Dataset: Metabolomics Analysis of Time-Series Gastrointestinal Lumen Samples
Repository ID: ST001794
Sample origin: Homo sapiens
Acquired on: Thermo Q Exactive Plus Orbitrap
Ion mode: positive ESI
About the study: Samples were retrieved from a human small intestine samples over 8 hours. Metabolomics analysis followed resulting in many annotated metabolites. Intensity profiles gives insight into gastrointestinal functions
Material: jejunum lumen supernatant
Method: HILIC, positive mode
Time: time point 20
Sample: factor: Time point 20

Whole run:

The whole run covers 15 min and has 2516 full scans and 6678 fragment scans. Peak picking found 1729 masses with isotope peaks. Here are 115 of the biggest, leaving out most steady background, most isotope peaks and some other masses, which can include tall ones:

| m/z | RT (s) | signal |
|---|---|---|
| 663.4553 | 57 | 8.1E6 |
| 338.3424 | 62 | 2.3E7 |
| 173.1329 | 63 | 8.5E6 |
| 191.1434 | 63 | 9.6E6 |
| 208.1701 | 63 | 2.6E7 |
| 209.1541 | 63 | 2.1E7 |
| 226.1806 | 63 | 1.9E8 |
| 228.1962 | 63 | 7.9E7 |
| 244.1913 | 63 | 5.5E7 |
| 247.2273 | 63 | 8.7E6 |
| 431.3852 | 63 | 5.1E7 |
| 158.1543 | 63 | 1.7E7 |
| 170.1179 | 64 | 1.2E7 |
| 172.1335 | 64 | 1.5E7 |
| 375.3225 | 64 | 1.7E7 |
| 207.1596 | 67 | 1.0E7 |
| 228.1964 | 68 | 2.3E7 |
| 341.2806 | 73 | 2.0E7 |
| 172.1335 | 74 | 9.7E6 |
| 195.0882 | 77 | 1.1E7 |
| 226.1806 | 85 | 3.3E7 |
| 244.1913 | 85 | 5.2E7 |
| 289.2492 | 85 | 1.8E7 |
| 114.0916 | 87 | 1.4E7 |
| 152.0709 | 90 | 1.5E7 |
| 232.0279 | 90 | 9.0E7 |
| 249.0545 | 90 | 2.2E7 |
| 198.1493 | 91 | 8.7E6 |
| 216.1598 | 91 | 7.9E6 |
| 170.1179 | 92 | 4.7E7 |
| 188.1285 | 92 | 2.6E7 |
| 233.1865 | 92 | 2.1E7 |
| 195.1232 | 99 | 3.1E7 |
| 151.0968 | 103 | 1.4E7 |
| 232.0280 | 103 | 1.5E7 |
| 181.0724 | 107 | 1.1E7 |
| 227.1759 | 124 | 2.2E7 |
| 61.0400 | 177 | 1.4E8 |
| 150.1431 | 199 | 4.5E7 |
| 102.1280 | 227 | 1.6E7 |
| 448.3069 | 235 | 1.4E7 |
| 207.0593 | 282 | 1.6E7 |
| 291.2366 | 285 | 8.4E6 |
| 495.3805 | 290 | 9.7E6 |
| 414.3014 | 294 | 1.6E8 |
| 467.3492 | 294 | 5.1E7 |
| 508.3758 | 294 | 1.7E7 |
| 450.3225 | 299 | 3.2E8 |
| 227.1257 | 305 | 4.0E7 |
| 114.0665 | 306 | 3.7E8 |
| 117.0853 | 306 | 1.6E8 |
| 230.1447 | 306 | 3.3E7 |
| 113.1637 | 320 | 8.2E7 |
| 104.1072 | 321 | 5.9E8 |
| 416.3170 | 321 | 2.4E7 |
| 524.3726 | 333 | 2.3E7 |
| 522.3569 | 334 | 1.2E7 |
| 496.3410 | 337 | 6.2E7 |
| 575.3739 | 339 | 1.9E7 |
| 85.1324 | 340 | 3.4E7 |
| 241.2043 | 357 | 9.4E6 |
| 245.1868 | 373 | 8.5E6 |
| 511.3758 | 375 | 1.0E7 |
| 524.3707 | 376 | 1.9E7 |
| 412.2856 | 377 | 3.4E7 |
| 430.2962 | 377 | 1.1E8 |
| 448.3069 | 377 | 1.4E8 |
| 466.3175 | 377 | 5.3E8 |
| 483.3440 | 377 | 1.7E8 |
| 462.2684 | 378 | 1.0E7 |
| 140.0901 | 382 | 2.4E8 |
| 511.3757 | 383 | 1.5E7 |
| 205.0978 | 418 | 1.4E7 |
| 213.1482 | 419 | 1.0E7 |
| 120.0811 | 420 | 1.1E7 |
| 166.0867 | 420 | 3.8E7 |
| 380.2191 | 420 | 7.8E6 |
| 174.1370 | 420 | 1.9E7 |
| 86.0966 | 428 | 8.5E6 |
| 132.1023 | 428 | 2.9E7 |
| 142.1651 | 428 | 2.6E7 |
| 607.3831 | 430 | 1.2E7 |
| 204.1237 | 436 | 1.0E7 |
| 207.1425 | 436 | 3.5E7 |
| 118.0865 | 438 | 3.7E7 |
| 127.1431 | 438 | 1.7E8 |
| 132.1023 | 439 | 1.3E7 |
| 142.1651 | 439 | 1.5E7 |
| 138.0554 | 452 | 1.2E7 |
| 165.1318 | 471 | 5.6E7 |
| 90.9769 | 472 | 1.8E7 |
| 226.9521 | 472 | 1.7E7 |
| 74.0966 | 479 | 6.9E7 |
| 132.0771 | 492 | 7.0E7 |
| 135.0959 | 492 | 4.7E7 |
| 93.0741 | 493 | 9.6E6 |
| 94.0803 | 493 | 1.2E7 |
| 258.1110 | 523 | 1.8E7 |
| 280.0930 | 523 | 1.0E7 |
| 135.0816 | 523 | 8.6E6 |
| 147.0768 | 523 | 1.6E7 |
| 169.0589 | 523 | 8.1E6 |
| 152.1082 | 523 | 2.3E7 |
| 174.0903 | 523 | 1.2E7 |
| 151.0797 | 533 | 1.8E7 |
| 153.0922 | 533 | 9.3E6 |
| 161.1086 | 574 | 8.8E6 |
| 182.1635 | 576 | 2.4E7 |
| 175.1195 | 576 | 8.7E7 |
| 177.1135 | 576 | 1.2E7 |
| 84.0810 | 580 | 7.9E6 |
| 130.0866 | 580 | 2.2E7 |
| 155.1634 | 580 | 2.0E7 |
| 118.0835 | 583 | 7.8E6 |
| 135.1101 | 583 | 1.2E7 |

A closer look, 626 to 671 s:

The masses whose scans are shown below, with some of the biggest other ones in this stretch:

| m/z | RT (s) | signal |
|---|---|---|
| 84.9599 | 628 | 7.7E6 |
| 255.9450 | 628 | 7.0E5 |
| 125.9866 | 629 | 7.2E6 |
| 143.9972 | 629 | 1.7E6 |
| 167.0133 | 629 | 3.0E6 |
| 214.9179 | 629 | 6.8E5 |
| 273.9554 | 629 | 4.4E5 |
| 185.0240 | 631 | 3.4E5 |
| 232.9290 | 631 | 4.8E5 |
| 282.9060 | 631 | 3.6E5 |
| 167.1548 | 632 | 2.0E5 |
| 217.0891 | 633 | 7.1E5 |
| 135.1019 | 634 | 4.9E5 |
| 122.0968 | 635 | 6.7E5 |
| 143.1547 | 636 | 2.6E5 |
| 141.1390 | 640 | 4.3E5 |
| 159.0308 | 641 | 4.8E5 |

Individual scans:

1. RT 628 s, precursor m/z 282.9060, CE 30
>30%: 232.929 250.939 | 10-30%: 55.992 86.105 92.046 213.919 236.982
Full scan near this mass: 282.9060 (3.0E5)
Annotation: Likely inorganic or metal-containing ion. Confidence 0.65.

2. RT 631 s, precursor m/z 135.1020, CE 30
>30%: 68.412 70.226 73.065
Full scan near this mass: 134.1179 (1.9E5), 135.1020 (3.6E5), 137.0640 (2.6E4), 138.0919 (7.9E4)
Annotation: Composition C6H15O3+; not identified further. This scan alone may not settle the call. Much of the strong signal is not assigned to this ion.

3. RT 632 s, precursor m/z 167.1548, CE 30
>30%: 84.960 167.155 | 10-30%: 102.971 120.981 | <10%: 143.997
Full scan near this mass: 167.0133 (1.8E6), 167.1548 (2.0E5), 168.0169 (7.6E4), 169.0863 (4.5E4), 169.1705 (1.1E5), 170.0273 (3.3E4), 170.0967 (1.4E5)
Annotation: Composition C10H19N2+; not identified further. This ion alone may not settle the call. Much of the strong signal is not assigned to this ion. The spectrum may be mixed.

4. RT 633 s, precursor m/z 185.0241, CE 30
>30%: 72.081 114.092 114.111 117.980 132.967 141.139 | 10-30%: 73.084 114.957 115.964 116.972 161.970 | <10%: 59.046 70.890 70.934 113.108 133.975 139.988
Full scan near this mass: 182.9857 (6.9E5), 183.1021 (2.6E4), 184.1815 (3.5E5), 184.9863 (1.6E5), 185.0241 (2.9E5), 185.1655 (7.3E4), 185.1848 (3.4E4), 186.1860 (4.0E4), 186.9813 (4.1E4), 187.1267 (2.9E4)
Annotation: No formula scored well. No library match.

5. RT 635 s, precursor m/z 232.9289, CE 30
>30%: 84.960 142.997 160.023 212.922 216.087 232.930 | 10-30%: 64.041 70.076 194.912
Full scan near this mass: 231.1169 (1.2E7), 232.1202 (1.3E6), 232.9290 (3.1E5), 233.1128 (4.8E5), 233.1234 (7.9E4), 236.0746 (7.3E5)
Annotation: Likely inorganic or metal-containing ion. This scan alone may not settle the call. Confidence 0.78. The spectrum may be mixed.

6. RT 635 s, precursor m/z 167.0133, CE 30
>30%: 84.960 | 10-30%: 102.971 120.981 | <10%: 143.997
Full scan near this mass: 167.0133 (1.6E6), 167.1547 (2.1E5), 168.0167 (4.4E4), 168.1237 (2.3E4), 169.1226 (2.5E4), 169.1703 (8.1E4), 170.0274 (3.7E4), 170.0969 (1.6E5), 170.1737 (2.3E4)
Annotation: Likely inorganic or metal-containing ion. Confidence 0.80.

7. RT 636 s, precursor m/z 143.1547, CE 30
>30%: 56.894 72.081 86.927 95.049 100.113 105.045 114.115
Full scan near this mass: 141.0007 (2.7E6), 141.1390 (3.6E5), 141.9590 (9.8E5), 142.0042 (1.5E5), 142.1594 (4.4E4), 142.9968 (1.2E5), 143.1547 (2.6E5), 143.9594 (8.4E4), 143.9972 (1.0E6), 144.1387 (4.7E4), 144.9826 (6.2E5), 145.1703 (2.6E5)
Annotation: Composition C8H19N2+; not identified further. This scan alone may not settle the call. Confidence 0.94.
Peak assignments: 72.081 C4H10N+ loss of C4H9N; 100.113 C6H14N+ loss of C2H5N

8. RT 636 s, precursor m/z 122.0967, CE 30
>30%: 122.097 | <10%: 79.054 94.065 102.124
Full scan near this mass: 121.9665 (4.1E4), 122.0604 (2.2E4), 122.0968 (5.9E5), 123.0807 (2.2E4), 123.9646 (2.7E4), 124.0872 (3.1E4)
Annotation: Likely formula C8H11N ([M+H]+, ion C8H12N+). Confidence 0.71.
Chance of each structure for C8H11N [M+H]+: 4-ethylaniline, CCc1ccc(N)cc1 (0.24); something else (0.76)
Peak assignments: 79.054 C6H7+ loss of C2H5N; 94.065 C6H8N+ loss of C2H4; 122.097 C8H12N+ precursor

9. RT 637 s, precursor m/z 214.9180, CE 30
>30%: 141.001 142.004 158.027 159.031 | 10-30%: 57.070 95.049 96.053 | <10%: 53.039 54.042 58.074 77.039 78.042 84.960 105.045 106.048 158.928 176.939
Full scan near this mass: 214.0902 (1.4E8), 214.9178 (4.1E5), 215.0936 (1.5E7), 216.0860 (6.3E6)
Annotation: No formula scored well. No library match. The spectrum may be mixed.

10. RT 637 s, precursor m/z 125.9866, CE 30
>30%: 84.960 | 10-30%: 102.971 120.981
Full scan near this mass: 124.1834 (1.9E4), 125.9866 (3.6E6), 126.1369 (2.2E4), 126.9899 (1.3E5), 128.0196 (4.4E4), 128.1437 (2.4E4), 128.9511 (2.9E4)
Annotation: Reads as calcium adduct ion (CaC3H4NO2+). Confidence 0.65.

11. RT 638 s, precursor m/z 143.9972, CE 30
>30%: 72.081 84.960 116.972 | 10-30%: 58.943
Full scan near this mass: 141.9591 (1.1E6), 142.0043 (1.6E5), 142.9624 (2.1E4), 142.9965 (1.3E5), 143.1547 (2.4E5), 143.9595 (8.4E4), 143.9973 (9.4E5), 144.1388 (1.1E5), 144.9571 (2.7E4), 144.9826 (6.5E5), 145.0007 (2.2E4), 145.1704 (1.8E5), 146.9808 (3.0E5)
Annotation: Likely inorganic or metal-containing ion. Confidence 0.65.

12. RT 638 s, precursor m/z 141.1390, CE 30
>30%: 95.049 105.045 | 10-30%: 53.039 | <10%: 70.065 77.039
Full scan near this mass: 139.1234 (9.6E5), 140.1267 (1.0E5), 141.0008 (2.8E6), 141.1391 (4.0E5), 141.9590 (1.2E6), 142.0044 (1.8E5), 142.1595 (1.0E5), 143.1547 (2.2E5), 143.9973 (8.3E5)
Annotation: Likely formula C8H16N2 ([M+H]+, ion C8H17N2+). Much of the strong signal is not assigned to this ion. The spectrum may be mixed.

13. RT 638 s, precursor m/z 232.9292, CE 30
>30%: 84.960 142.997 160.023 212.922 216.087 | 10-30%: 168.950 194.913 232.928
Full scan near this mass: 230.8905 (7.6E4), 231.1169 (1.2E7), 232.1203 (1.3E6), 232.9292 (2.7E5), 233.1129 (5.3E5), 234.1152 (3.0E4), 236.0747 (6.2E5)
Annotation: Likely inorganic or metal-containing ion. This scan alone may not settle the call. Confidence 0.78. The spectrum may be mixed.

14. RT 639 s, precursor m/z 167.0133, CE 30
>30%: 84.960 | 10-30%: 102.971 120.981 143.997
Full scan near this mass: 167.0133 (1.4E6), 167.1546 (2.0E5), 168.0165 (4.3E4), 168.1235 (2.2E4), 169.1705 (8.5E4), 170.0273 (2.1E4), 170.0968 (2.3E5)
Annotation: Likely inorganic or metal-containing ion. Confidence 0.80.

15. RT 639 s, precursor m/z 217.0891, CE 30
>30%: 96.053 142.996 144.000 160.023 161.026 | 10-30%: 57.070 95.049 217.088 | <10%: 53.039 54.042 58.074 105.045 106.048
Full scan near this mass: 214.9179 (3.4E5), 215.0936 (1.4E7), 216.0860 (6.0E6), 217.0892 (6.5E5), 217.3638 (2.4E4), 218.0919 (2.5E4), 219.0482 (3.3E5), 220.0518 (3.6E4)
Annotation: Reads as magnesium adduct ion (MgC4H16N3O4Na+). Confidence 0.55.

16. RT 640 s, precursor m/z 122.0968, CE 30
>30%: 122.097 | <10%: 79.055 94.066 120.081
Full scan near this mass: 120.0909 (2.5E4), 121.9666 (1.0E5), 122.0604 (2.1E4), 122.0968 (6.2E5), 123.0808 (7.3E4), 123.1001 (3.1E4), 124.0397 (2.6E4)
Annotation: Likely formula C8H11N ([M+H]+, ion C8H12N+). Confidence 0.79.
Chance of each structure for C8H11N [M+H]+: 4-ethynyl-1-methyl-3,6-dihydro-2H-pyridine, C#CC1=CCN(C)CC1 (0.12); 2-Ethylaniline, CCc1ccccc1N (0.05); something else (0.83)
Peak assignments: 79.055 C6H7+ loss of C2H5N; 94.066 C6H8N+ loss of C2H4; 122.097 C8H12N+ precursor

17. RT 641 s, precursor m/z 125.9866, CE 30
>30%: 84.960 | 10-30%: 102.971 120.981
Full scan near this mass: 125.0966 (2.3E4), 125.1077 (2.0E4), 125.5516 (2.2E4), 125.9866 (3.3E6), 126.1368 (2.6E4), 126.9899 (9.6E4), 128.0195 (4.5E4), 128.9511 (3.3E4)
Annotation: Reads as calcium adduct ion (CaC3H4NO2+). Confidence 0.65.

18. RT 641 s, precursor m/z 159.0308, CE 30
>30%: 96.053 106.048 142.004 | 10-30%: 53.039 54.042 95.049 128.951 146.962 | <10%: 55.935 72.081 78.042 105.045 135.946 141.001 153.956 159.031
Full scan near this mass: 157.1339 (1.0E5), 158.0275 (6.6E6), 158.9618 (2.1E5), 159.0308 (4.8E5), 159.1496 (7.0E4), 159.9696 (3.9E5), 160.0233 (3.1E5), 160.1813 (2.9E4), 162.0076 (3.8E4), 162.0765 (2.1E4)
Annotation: Mass differences fit NH3 to 142.004. Fragments with one fitting formula: 95.049 C6H7O+, 53.039 C4H5+. No formula scored well. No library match.

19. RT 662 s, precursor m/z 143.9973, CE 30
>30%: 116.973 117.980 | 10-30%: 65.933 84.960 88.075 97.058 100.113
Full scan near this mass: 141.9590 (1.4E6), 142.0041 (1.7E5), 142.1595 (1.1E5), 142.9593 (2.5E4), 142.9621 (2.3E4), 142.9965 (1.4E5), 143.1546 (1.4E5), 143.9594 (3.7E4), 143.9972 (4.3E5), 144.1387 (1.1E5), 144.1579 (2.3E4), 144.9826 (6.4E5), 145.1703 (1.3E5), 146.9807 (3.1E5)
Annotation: Likely inorganic or metal-containing ion. Confidence 0.80.

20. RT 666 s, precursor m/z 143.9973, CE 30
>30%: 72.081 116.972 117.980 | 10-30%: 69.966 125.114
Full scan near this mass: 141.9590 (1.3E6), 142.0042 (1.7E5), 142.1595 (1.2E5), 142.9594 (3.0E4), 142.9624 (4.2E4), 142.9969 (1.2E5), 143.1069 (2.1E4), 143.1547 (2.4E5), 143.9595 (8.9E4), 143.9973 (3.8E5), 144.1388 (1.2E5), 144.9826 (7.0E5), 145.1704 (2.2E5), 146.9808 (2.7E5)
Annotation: Likely inorganic or metal-containing ion. Confidence 0.65.

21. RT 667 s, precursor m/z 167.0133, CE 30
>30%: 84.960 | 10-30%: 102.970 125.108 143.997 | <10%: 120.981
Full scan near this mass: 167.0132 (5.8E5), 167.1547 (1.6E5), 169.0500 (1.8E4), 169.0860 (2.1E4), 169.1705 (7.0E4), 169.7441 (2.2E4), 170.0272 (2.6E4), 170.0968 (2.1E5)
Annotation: Likely inorganic or metal-containing ion. Confidence 0.80.

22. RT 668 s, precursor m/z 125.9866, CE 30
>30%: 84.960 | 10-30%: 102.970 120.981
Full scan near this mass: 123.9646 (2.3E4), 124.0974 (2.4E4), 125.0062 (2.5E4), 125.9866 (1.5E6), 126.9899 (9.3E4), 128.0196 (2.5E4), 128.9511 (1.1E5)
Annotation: Reads as calcium adduct ion (CaC3H4NO2+). Confidence 0.65.

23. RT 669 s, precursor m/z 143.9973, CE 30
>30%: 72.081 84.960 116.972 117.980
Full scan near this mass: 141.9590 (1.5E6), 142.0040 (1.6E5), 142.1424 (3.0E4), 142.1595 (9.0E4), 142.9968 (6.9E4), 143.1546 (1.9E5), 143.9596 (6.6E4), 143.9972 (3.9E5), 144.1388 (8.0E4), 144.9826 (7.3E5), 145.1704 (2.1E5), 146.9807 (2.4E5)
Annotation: Likely inorganic or metal-containing ion. Confidence 0.80.

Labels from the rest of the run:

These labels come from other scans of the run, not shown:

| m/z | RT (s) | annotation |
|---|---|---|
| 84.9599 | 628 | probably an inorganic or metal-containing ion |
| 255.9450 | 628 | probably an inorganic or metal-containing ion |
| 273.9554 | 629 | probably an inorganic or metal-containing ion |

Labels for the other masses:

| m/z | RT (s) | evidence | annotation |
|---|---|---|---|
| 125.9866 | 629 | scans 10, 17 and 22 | probably a calcium adduct ion |
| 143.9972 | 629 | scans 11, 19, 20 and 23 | probably an inorganic or metal-containing ion |
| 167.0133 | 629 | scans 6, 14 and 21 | probably an inorganic or metal-containing ion |
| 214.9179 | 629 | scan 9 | no label |
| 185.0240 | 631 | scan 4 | no label |
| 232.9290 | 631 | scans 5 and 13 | probably an inorganic or metal-containing ion |
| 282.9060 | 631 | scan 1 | probably an inorganic or metal-containing ion |
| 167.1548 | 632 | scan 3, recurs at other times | probably C10H19N2+ (the spectrum may be mixed) (perhaps background, or a peak's tail) |
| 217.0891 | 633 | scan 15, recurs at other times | probably a magnesium adduct ion (perhaps background, or a peak's tail) |
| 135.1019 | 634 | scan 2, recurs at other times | probably C6H15O3+ (the spectrum may be mixed) (perhaps background, or a peak's tail) |
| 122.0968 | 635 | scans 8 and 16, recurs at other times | probably C8H11N [M+H]+ (perhaps background, or a peak's tail) |
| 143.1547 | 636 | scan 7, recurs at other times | probably C8H19N2+ (perhaps background, or a peak's tail) |
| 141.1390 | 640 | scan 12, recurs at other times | probably C8H16N2 [M+H]+ (the spectrum may be mixed) (perhaps background, or a peak's tail) |
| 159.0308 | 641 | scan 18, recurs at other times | no label (perhaps background, or a peak's tail) |